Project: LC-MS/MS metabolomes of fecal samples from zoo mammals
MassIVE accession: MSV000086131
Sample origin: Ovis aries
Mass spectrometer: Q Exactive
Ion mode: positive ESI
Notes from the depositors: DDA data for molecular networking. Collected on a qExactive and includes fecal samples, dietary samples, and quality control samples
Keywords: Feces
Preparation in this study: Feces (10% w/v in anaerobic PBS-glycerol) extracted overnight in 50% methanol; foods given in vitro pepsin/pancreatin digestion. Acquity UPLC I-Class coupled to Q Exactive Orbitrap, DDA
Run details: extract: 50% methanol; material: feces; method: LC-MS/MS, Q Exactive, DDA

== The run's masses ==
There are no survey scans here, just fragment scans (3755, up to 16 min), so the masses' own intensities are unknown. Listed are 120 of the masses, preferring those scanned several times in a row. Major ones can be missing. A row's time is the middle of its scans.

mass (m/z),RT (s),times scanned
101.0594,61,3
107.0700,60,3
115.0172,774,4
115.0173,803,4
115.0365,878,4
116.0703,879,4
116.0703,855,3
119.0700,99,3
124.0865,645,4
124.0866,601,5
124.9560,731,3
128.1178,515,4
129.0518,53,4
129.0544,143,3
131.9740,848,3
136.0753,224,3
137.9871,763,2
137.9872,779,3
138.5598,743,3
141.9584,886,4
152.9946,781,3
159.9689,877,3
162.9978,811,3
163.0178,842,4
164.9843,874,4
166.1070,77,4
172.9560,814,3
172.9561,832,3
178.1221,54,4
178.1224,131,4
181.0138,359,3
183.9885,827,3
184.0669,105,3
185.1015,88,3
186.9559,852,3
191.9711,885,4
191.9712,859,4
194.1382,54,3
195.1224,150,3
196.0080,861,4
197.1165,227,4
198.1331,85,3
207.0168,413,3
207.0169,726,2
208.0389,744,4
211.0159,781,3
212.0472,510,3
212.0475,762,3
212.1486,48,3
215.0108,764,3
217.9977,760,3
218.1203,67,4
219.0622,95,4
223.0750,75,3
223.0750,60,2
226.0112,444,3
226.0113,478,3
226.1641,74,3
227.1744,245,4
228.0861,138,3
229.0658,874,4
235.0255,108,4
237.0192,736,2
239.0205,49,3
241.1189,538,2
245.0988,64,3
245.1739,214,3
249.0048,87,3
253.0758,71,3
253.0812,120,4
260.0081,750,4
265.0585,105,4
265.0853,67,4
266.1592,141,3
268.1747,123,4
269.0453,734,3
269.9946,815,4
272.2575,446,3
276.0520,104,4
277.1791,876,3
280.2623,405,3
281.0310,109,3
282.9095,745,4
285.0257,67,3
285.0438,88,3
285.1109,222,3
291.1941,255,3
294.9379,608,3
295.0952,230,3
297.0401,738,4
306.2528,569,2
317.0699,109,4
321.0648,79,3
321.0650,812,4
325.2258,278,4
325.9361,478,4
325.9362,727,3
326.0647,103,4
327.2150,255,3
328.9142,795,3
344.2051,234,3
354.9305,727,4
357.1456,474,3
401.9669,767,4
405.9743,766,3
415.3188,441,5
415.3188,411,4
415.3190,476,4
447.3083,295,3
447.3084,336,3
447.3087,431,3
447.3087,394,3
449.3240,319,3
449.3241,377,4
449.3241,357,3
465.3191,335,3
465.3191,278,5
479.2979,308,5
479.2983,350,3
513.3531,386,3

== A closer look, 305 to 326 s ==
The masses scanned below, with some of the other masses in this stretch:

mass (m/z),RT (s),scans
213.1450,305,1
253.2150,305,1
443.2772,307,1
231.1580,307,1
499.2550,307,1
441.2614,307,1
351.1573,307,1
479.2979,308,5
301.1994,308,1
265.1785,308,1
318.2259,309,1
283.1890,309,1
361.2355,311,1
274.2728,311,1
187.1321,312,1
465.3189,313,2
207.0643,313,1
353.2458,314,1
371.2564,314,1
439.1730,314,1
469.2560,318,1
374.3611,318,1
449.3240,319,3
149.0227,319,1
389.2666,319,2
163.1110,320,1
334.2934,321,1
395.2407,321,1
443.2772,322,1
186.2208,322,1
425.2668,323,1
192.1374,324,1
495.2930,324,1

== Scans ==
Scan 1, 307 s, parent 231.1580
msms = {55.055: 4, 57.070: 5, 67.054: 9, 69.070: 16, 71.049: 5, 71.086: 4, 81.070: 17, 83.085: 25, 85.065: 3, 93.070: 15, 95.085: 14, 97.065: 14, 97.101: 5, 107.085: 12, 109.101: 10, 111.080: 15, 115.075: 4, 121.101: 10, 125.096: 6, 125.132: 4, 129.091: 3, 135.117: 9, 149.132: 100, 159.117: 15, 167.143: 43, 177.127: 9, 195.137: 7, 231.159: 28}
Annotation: Likely formula C12H22O4 ([M+H]+, ion C12H23O4+). Confidence 0.98. Class: Fatty Acyls.
Chance of each structure for C12H22O4 [M+H]+:
Dodecanedioic acid, O=C(O)CCCCCCCCCCC(=O)O, p=0.40
not listed, p=0.60
Annotated peaks:
55.055 = C4H7+
57.070 = C4H9+
67.054 = C5H7+
69.070 = C5H9+
71.049 = C4H7O+
81.070 = C6H9+
83.085 = C6H11+
93.070 = C7H9+
95.085 = C7H11+
97.065 = C6H9O+
97.101 = C7H13+
107.085 = C8H11+
109.101 = C8H13+
111.080 = C7H11O+
115.075 = C6H11O2+
121.101 = C9H13+
125.096 = C8H13O+
125.132 = C9H17+
135.117 = C10H15+
149.132 = C11H17+
159.117 = C12H15+
167.143 = C11H19O+
177.127 = C12H17O+
195.137 = C12H19O2+
231.159 = precursor

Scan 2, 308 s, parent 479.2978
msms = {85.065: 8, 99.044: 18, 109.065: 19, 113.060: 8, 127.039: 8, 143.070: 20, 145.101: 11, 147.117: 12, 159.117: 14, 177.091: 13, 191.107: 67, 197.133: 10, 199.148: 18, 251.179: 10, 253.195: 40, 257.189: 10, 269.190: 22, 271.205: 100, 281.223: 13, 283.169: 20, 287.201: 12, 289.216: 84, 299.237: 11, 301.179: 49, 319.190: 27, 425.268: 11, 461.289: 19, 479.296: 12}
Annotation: Ion formula C27H43O7+; adduct and structure open. Confidence 0.94.
Annotated peaks:
85.065 = C5H9O+
99.044 = C5H7O2+
109.065 = C7H9O+
113.060 = C6H9O2+
127.039 = C6H7O3+
143.070 = C7H11O3+
145.101 = C11H13+
147.117 = C11H15+
159.117 = C12H15+
177.091 = C11H13O2+
191.107 = C12H15O2+
197.133 = C15H17+
199.148 = C15H19+
251.179 = C19H23+
253.195 = C19H25+
269.190 = C19H25O+
271.205 = C19H27O+
287.201 = C19H27O2+
289.216 = C19H29O2+
299.237 = C21H31O+
301.179 = C19H25O3+
319.190 = C19H27O4+
425.268 = C27H37O4+
461.289 = C27H41O6+
479.296 = precursor

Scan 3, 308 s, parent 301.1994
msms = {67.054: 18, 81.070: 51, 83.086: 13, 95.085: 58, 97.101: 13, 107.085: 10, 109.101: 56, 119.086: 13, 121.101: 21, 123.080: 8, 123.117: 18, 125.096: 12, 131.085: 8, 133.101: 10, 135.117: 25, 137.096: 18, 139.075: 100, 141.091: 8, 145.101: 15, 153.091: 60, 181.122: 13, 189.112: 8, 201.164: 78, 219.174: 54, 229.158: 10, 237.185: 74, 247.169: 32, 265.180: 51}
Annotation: Likely formula C16H28O5 ([M+H]+, ion C16H29O5+). Confidence 0.98.
Chance of each structure for C16H28O5 [M+H]+:
O=C(O)CCCCCCCC(=O)CCCCCCC(=O)O (in silico), p=0.11
not listed, p=0.89
Annotated peaks:
67.054 = C5H7+
81.070 = C6H9+
83.086 = C6H11+
95.085 = C7H11+
97.101 = C7H13+
107.085 = C8H11+
109.101 = C8H13+
119.086 = C9H11+
121.101 = C9H13+
123.080 = C8H11O+
123.117 = C9H15+
125.096 = C8H13O+
131.085 = C10H11+
133.101 = C10H13+
135.117 = C10H15+
137.096 = C9H13O+
139.075 = C8H11O2+
141.091 = C8H13O2+
145.101 = C11H13+
153.091 = C9H13O2+
181.122 = C11H17O2+
189.112 = C9H17O4+
201.164 = C15H21+
219.174 = C15H23O+
229.158 = C16H21O+
237.185 = C15H25O2+
247.169 = C16H23O2+
265.180 = C16H25O3+

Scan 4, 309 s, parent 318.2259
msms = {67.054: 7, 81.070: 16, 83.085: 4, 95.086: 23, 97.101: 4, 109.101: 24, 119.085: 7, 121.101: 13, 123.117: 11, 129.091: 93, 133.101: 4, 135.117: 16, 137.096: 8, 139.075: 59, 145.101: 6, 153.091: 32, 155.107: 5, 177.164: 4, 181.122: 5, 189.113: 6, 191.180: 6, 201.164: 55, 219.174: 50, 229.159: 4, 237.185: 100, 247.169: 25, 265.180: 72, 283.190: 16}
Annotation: Appears at about the same time as scan 3, and the two masses fit one molecule, C16H28O5, as [M+H]+ there and [M+NH4]+ here. So this ion is probably C16H32NO5+.
Annotated peaks:
67.054 = C5H7+
81.070 = C6H9+
83.085 = C6H11+
95.086 = C7H11+
97.101 = C7H13+
109.101 = C8H13+
119.085 = C9H11+
121.101 = C9H13+
123.117 = C9H15+
129.091 = C7H13O2+
133.101 = C10H13+
135.117 = C10H15+
137.096 = C9H13O+
139.075 = C8H11O2+
145.101 = C11H13+
153.091 = C9H13O2+
155.107 = C9H15O2+
177.164 = C13H21+
189.113 = C9H17O4+
191.180 = C14H23+
201.164 = C15H21+
219.174 = C15H23O+
229.159 = C16H21O+
237.185 = C15H25O2+
247.169 = C16H23O2+
265.180 = C16H25O3+
283.190 = C16H27O4+

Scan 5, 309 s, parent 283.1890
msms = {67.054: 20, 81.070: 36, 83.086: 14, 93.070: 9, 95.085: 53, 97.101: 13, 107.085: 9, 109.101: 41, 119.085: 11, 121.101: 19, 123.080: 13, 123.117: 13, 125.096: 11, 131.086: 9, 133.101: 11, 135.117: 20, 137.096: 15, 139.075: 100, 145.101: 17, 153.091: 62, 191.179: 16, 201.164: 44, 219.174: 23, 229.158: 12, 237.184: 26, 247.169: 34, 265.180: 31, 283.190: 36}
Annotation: Elutes with scan 3, and the two masses fit one molecule, C16H28O5, as [M+H]+ there and [M+H-H2O]+ here. That would make the ion C16H27O4+.
Annotated peaks:
67.054 = C5H7+
81.070 = C6H9+
83.086 = C6H11+
93.070 = C7H9+
95.085 = C7H11+
97.101 = C7H13+
107.085 = C8H11+
109.101 = C8H13+
119.085 = C9H11+
121.101 = C9H13+
123.080 = C8H11O+
123.117 = C9H15+
125.096 = C8H13O+
131.086 = C10H11+
133.101 = C10H13+
135.117 = C10H15+
137.096 = C9H13O+
139.075 = C8H11O2+
145.101 = C11H13+
153.091 = C9H13O2+
191.179 = C14H23+
201.164 = C15H21+
219.174 = C15H23O+
229.158 = C16H21O+
237.184 = C15H25O2+
247.169 = C16H23O2+
265.180 = C16H25O3+
283.190 = precursor

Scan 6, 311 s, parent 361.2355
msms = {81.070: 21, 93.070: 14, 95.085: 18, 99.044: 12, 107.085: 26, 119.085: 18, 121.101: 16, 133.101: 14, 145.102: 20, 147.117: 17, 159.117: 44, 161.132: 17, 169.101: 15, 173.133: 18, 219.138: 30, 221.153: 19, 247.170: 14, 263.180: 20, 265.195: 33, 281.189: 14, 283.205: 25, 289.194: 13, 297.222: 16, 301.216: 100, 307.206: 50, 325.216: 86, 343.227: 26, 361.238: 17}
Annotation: Ion formula C22H33O4+; adduct and structure open. Confidence 0.99.
Annotated peaks:
81.070 = C6H9+
93.070 = C7H9+
95.085 = C7H11+
99.044 = C5H7O2+
107.085 = C8H11+
119.085 = C9H11+
121.101 = C9H13+
133.101 = C10H13+
145.102 = C11H13+
147.117 = C11H15+
159.117 = C12H15+
161.132 = C12H17+
169.101 = C13H13+
173.133 = C13H17+
219.138 = C14H19O2+
221.153 = C14H21O2+
247.170 = C16H23O2+
263.180 = C20H23+
265.195 = C20H25+
281.189 = C20H25O+
283.205 = C20H27O+
289.194 = C22H25+
297.222 = C21H29O+
301.216 = C20H29O2+
307.206 = C22H27O+
325.216 = C22H29O2+
343.227 = C22H31O3+
361.238 = precursor

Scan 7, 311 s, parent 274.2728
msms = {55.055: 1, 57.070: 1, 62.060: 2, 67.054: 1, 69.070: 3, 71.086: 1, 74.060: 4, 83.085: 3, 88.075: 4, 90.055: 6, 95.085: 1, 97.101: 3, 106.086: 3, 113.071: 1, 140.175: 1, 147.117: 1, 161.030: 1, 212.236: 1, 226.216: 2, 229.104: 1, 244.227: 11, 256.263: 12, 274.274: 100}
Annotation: Likely formula C16H35NO2 ([M+H]+, ion C16H36NO2+). Confidence 0.80. Class: Organonitrogen compounds.
Annotated peaks:
55.055 = C4H7+
57.070 = C4H9+
62.060 = C2H8NO+
67.054 = C5H7+
69.070 = C5H9+
71.086 = C5H11+
74.060 = C3H8NO+
83.085 = C6H11+
88.075 = C4H10NO+
90.055 = C3H8NO2+
95.085 = C7H11+
97.101 = C7H13+
106.086 = C4H12NO2+
226.216 = C14H28NO+
244.227 = C14H30NO2+
256.263 = C16H34NO+
274.274 = precursor

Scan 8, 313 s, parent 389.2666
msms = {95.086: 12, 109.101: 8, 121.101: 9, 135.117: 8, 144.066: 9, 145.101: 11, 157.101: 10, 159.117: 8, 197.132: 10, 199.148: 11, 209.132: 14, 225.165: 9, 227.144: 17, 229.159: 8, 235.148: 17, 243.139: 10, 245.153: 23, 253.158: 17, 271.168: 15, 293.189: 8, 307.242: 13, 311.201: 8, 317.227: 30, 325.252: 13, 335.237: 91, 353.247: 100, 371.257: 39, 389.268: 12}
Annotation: Ion formula C24H37O4+; adduct and structure open. Confidence 1.00. Class: Steroids and steroid derivatives.
Annotated peaks:
95.086 = C7H11+
109.101 = C8H13+
121.101 = C9H13+
135.117 = C10H15+
145.101 = C11H13+
157.101 = C12H13+
159.117 = C12H15+
197.132 = C15H17+
199.148 = C15H19+
209.132 = C16H17+
225.165 = C17H21+
227.144 = C16H19O+
229.159 = C16H21O+
245.153 = C16H21O2+
293.189 = C21H25O+
307.242 = C23H31+
311.201 = C21H27O2+
317.227 = C24H29+
325.252 = C23H33O+
335.237 = C24H31O+
353.247 = C24H33O2+
371.257 = C24H35O3+
389.268 = precursor

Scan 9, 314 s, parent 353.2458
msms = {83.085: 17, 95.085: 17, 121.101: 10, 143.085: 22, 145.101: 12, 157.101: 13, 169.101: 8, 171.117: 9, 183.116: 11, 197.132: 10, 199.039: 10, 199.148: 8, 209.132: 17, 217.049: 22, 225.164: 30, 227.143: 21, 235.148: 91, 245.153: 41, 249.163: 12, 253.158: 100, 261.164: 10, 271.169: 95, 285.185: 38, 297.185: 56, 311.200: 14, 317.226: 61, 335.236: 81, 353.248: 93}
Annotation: Ion formula C24H33O2+; adduct and structure open. Confidence 0.99. Class: Steroids and steroid derivatives.
Annotated peaks:
83.085 = C6H11+
95.085 = C7H11+
121.101 = C9H13+
143.085 = C11H11+
145.101 = C11H13+
157.101 = C12H13+
169.101 = C13H13+
171.117 = C13H15+
183.116 = C14H15+
197.132 = C15H17+
199.148 = C15H19+
209.132 = C16H17+
225.164 = C17H21+
227.143 = C16H19O+
235.148 = C18H19+
245.153 = C16H21O2+
249.163 = C19H21+
253.158 = C18H21O+
271.169 = C18H23O2+
285.185 = C19H25O2+
297.185 = C20H25O2+
311.200 = C21H27O2+
317.226 = C24H29+
335.236 = C24H31O+
353.248 = precursor

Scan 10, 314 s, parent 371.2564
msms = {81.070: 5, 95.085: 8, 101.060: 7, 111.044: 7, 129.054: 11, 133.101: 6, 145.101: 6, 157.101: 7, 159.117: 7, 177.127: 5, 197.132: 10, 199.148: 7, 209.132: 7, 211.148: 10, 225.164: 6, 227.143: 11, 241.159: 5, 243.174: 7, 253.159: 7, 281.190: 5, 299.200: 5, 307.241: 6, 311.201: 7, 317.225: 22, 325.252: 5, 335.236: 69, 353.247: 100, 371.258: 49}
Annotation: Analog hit: 12-Ketolithocholic acid | CC(CCC(=O)O)C1CCC2C3CCC4CC(O)CCC4(C)C3CC(=O)C12C | [M+H-H2O]+ | delta -2.0157 | -H2. Ion formula C24H35O3+. Treat the relationship as a lead only.
Annotated peaks:
81.070 = C6H9+
95.085 = C7H11+
133.101 = C10H13+
145.101 = C11H13+
157.101 = C12H13+
159.117 = C12H15+
197.132 = C15H17+
199.148 = C15H19+
209.132 = C16H17+
211.148 = C16H19+
225.164 = C17H21+
227.143 = C16H19O+
241.159 = C17H21O+
243.174 = C17H23O+
253.159 = C18H21O+
307.241 = C23H31+
317.225 = C24H29+
325.252 = C23H33O+
335.236 = C24H31O+
353.247 = C24H33O2+
371.258 = precursor

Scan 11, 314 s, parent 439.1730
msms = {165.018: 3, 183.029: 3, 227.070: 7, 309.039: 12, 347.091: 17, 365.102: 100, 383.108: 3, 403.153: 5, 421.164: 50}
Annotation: Ion formula C25H27O7+; adduct and structure open. Confidence 1.00.
Annotated peaks:
227.070 = C14H11O3+
309.039 = C17H9O6+
365.102 = C21H17O6+
403.153 = C25H23O5+
421.164 = C25H25O6+

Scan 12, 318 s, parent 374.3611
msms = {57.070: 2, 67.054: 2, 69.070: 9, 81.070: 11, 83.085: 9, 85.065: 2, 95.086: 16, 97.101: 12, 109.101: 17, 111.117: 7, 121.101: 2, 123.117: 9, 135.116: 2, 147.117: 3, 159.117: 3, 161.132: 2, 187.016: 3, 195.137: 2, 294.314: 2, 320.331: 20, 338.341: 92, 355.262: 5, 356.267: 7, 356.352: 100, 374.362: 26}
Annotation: Likely formula C22H47NO3 ([M+H]+, ion C22H48NO3+). Confidence 0.98.
Annotated peaks:
69.070 = C5H9+
81.070 = C6H9+
83.085 = C6H11+
95.086 = C7H11+
97.101 = C7H13+
109.101 = C8H13+
111.117 = C8H15+
123.117 = C9H15+
320.331 = C22H42N+
338.341 = C22H44NO+
356.352 = C22H46NO2+
374.362 = precursor

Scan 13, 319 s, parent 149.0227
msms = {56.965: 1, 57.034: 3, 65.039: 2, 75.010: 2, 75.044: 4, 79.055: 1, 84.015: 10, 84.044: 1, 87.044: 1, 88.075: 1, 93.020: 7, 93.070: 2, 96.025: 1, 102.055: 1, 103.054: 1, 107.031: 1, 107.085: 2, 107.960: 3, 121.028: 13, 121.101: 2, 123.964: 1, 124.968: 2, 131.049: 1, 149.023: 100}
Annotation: Tentative composition C8H5O3+.

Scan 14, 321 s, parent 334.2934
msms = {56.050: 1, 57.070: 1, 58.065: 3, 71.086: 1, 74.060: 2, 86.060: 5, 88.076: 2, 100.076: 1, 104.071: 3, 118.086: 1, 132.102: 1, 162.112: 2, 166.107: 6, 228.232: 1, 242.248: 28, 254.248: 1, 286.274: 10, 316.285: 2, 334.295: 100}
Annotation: Ion formula C18H40NO4+; adduct and structure open. Confidence 0.99. Class: Organonitrogen compounds.
Annotated peaks:
58.065 = C3H8N+
74.060 = C3H8NO+
86.060 = C4H8NO+
88.076 = C4H10NO+
104.071 = C4H10NO2+
162.112 = C7H16NO3+
166.107 = C6H16NO4+
242.248 = C15H32NO+
254.248 = C16H32NO+
286.274 = C17H36NO2+
316.285 = C18H38NO3+
334.295 = precursor

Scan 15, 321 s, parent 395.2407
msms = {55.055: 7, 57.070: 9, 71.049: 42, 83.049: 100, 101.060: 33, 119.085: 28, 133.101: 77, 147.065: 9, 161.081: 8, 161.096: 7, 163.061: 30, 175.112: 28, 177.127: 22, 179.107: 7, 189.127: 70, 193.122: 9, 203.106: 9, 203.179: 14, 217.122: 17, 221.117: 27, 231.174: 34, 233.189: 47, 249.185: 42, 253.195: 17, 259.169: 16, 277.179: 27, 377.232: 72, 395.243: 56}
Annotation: Ion formula C22H35O6+; adduct and structure open. Confidence 0.97.
Annotated peaks:
55.055 = C4H7+
57.070 = C4H9+
71.049 = C4H7O+
83.049 = C5H7O+
101.060 = C5H9O2+
119.085 = C9H11+
133.101 = C10H13+
147.065 = C6H11O4+
161.081 = C7H13O4+
161.096 = C11H13O+
163.061 = C6H11O5+
175.112 = C12H15O+
177.127 = C12H17O+
179.107 = C11H15O2+
189.127 = C13H17O+
193.122 = C12H17O2+
203.106 = C13H15O2+
203.179 = C15H23+
217.122 = C14H17O2+
221.117 = C13H17O3+
231.174 = C16H23O+
233.189 = C16H25O+
249.185 = C16H25O2+
253.195 = C19H25+
259.169 = C17H23O2+
277.179 = C17H25O3+
377.232 = C22H33O5+
395.243 = precursor

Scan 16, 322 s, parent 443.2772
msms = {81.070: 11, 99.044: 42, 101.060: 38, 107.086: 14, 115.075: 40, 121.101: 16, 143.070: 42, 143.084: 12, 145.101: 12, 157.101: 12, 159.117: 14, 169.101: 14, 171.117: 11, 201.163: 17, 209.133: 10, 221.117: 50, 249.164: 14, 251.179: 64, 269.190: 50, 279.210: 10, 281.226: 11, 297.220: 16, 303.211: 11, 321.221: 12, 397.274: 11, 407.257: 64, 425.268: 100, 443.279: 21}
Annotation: Ion formula C27H39O5+; adduct and structure open. Confidence 1.00. Class: Steroids and steroid derivatives.
Annotated peaks:
81.070 = C6H9+
99.044 = C5H7O2+
101.060 = C5H9O2+
107.086 = C8H11+
115.075 = C6H11O2+
121.101 = C9H13+
143.070 = C7H11O3+
145.101 = C11H13+
157.101 = C12H13+
159.117 = C12H15+
169.101 = C13H13+
171.117 = C13H15+
201.163 = C15H21+
209.133 = C16H17+
221.117 = C13H17O3+
249.164 = C19H21+
251.179 = C19H23+
269.190 = C19H25O+
279.210 = C21H27+
281.226 = C21H29+
297.220 = C21H29O+
321.221 = C23H29O+
397.274 = C26H37O3+
407.257 = C27H35O3+
425.268 = C27H37O4+
443.279 = precursor

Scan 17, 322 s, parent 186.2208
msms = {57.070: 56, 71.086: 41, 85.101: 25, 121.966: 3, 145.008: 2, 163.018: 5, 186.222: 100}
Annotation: Ion formula C12H28N+; adduct and structure open. Confidence 1.00. Class: Organonitrogen compounds.
Annotated peaks:
57.070 = C4H9+
71.086 = C5H11+
85.101 = C6H13+
186.222 = precursor

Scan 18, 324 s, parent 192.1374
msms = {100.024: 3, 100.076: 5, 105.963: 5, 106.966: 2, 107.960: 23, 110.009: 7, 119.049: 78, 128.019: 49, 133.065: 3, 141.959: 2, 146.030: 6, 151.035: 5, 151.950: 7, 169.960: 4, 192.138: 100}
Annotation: Ion formula C12H18NO+; adduct and structure open. Confidence 1.00. Class: Benzene and substituted derivatives.
Annotated peaks:
100.076 = C5H10NO+
119.049 = C8H7O+
192.138 = precursor

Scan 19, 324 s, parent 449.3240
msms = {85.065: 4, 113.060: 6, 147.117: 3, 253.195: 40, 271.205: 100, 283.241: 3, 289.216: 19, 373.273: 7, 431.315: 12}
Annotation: Ion formula C27H45O5+; adduct and structure open. Confidence 1.00. Class: Steroids and steroid derivatives.
Annotated peaks:
85.065 = C5H9O+
113.060 = C6H9O2+
271.205 = C19H27O+
289.216 = C19H29O2+
373.273 = C24H37O3+
431.315 = C27H43O4+

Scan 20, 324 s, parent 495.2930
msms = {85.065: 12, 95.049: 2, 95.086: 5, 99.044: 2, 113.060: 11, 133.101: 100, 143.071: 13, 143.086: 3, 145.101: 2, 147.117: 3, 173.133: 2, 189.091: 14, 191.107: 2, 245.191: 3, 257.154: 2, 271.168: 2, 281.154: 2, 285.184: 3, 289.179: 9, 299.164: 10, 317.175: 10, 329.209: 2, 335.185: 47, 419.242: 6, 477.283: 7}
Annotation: Ion formula C27H43O8+; adduct and structure open. Confidence 0.94.
Annotated peaks:
85.065 = C5H9O+
95.086 = C7H11+
113.060 = C6H9O2+
133.101 = C10H13+
143.071 = C7H11O3+
189.091 = C12H13O2+
289.179 = C18H25O3+
317.175 = C19H25O4+
335.185 = C19H27O5+
419.242 = C24H35O6+
477.283 = C27H41O7+

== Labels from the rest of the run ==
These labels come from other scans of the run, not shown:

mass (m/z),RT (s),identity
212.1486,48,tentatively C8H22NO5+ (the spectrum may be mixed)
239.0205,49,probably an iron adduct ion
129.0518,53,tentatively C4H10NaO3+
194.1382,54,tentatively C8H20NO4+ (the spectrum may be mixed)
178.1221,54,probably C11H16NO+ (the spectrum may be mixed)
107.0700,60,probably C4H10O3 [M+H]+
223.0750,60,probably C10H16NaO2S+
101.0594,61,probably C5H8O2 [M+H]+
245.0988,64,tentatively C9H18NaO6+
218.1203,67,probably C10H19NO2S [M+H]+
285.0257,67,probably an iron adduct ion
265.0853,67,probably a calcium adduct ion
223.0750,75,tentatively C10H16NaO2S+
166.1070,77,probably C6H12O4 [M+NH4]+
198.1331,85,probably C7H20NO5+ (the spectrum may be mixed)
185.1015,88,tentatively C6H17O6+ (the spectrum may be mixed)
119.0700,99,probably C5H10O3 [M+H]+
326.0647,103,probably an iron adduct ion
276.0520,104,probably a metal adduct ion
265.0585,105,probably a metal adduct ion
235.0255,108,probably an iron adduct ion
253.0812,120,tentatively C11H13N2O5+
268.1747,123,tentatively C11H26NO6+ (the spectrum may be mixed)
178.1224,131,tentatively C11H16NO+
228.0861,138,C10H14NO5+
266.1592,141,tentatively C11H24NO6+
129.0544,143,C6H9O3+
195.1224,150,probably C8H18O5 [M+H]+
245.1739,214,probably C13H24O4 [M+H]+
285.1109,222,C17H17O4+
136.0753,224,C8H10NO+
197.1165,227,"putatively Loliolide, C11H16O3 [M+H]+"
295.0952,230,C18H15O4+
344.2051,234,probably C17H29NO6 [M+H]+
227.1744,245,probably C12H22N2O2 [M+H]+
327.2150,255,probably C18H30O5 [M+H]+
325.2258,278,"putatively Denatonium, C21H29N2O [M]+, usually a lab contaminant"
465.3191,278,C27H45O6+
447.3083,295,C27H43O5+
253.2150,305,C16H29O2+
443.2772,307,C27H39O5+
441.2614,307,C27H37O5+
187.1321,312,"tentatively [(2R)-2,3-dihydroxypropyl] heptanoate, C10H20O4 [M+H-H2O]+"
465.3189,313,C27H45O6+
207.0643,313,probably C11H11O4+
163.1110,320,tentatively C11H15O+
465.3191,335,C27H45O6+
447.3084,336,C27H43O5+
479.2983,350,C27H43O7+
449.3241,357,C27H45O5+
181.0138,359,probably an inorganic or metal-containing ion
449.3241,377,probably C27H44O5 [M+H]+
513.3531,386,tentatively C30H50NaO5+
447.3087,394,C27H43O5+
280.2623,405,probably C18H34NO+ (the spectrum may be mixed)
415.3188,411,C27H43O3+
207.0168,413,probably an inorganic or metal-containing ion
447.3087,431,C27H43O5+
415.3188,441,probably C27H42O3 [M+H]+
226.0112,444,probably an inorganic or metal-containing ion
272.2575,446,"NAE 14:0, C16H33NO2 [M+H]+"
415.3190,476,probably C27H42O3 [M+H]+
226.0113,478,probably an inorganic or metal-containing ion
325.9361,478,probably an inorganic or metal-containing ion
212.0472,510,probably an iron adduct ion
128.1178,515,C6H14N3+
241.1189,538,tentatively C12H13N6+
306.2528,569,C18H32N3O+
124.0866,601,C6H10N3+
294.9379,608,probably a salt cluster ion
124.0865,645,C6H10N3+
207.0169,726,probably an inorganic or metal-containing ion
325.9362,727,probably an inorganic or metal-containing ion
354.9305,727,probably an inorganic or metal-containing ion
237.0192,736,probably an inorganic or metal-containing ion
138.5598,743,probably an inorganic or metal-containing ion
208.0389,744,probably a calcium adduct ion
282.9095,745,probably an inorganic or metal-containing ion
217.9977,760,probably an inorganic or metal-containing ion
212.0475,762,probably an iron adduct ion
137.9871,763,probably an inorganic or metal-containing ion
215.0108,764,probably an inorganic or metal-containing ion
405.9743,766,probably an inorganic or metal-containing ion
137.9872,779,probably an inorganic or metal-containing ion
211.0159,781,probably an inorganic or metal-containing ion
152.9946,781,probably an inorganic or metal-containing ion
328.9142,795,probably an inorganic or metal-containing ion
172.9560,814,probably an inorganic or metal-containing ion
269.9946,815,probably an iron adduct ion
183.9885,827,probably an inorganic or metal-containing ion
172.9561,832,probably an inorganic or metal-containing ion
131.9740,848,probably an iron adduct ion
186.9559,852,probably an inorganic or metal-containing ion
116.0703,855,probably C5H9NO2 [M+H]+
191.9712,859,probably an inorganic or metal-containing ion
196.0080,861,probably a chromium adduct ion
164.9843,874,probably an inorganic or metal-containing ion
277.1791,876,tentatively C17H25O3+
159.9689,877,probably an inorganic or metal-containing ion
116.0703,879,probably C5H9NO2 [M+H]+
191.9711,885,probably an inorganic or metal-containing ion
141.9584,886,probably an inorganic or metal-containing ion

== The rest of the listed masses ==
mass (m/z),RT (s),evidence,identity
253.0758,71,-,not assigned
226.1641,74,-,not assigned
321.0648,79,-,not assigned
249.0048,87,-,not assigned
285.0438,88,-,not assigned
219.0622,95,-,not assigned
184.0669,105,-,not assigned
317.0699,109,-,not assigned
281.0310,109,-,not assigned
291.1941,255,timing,probably [M+H-2H2O]+ of the molecule that gives 327.2150 (C18H30O5)
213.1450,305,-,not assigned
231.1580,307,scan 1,probably C12H22O4 [M+H]+
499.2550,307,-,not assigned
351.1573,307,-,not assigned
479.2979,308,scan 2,C27H43O7+
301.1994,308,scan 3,probably C16H28O5 [M+H]+
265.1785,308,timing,probably [M+H-2H2O]+ of the molecule that gives 301.1994 (C16H28O5)
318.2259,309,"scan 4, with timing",probably [M+NH4]+ of the molecule that gives 301.1994 (C16H28O5)
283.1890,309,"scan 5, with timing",probably [M+H-H2O]+ of the molecule that gives 301.1994 (C16H28O5)
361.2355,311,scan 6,C22H33O4+
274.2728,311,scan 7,probably C16H35NO2 [M+H]+
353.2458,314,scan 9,C24H33O2+
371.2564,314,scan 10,C24H35O3+
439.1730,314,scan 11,C25H27O7+
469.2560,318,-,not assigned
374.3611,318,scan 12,probably C22H47NO3 [M+H]+
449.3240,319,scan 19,C27H45O5+
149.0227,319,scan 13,tentatively C8H5O3+
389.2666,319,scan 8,C24H37O4+
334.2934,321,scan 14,C18H40NO4+
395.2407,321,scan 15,C22H35O6+
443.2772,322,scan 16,C27H39O5+
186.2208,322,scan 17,C12H28N+
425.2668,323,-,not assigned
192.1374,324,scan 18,C12H18NO+
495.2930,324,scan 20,C27H43O8+
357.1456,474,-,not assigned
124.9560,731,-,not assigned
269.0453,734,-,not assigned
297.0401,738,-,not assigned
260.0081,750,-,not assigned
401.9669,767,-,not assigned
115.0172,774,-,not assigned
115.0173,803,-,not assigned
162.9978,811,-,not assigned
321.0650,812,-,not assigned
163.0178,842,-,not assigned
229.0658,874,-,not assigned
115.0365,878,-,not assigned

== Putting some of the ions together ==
- At 255 s, 2 masses probably come from one molecule, C18H30O5: 327.2150 [M+H]+ and 291.1941 [M+H-2H2O]+.
- At 308 s, 4 masses probably come from one molecule, C16H28O5: 301.1994 [M+H]+, 318.2259 [M+NH4]+, 283.1890 [M+H-H2O]+ and 265.1785 [M+H-2H2O]+.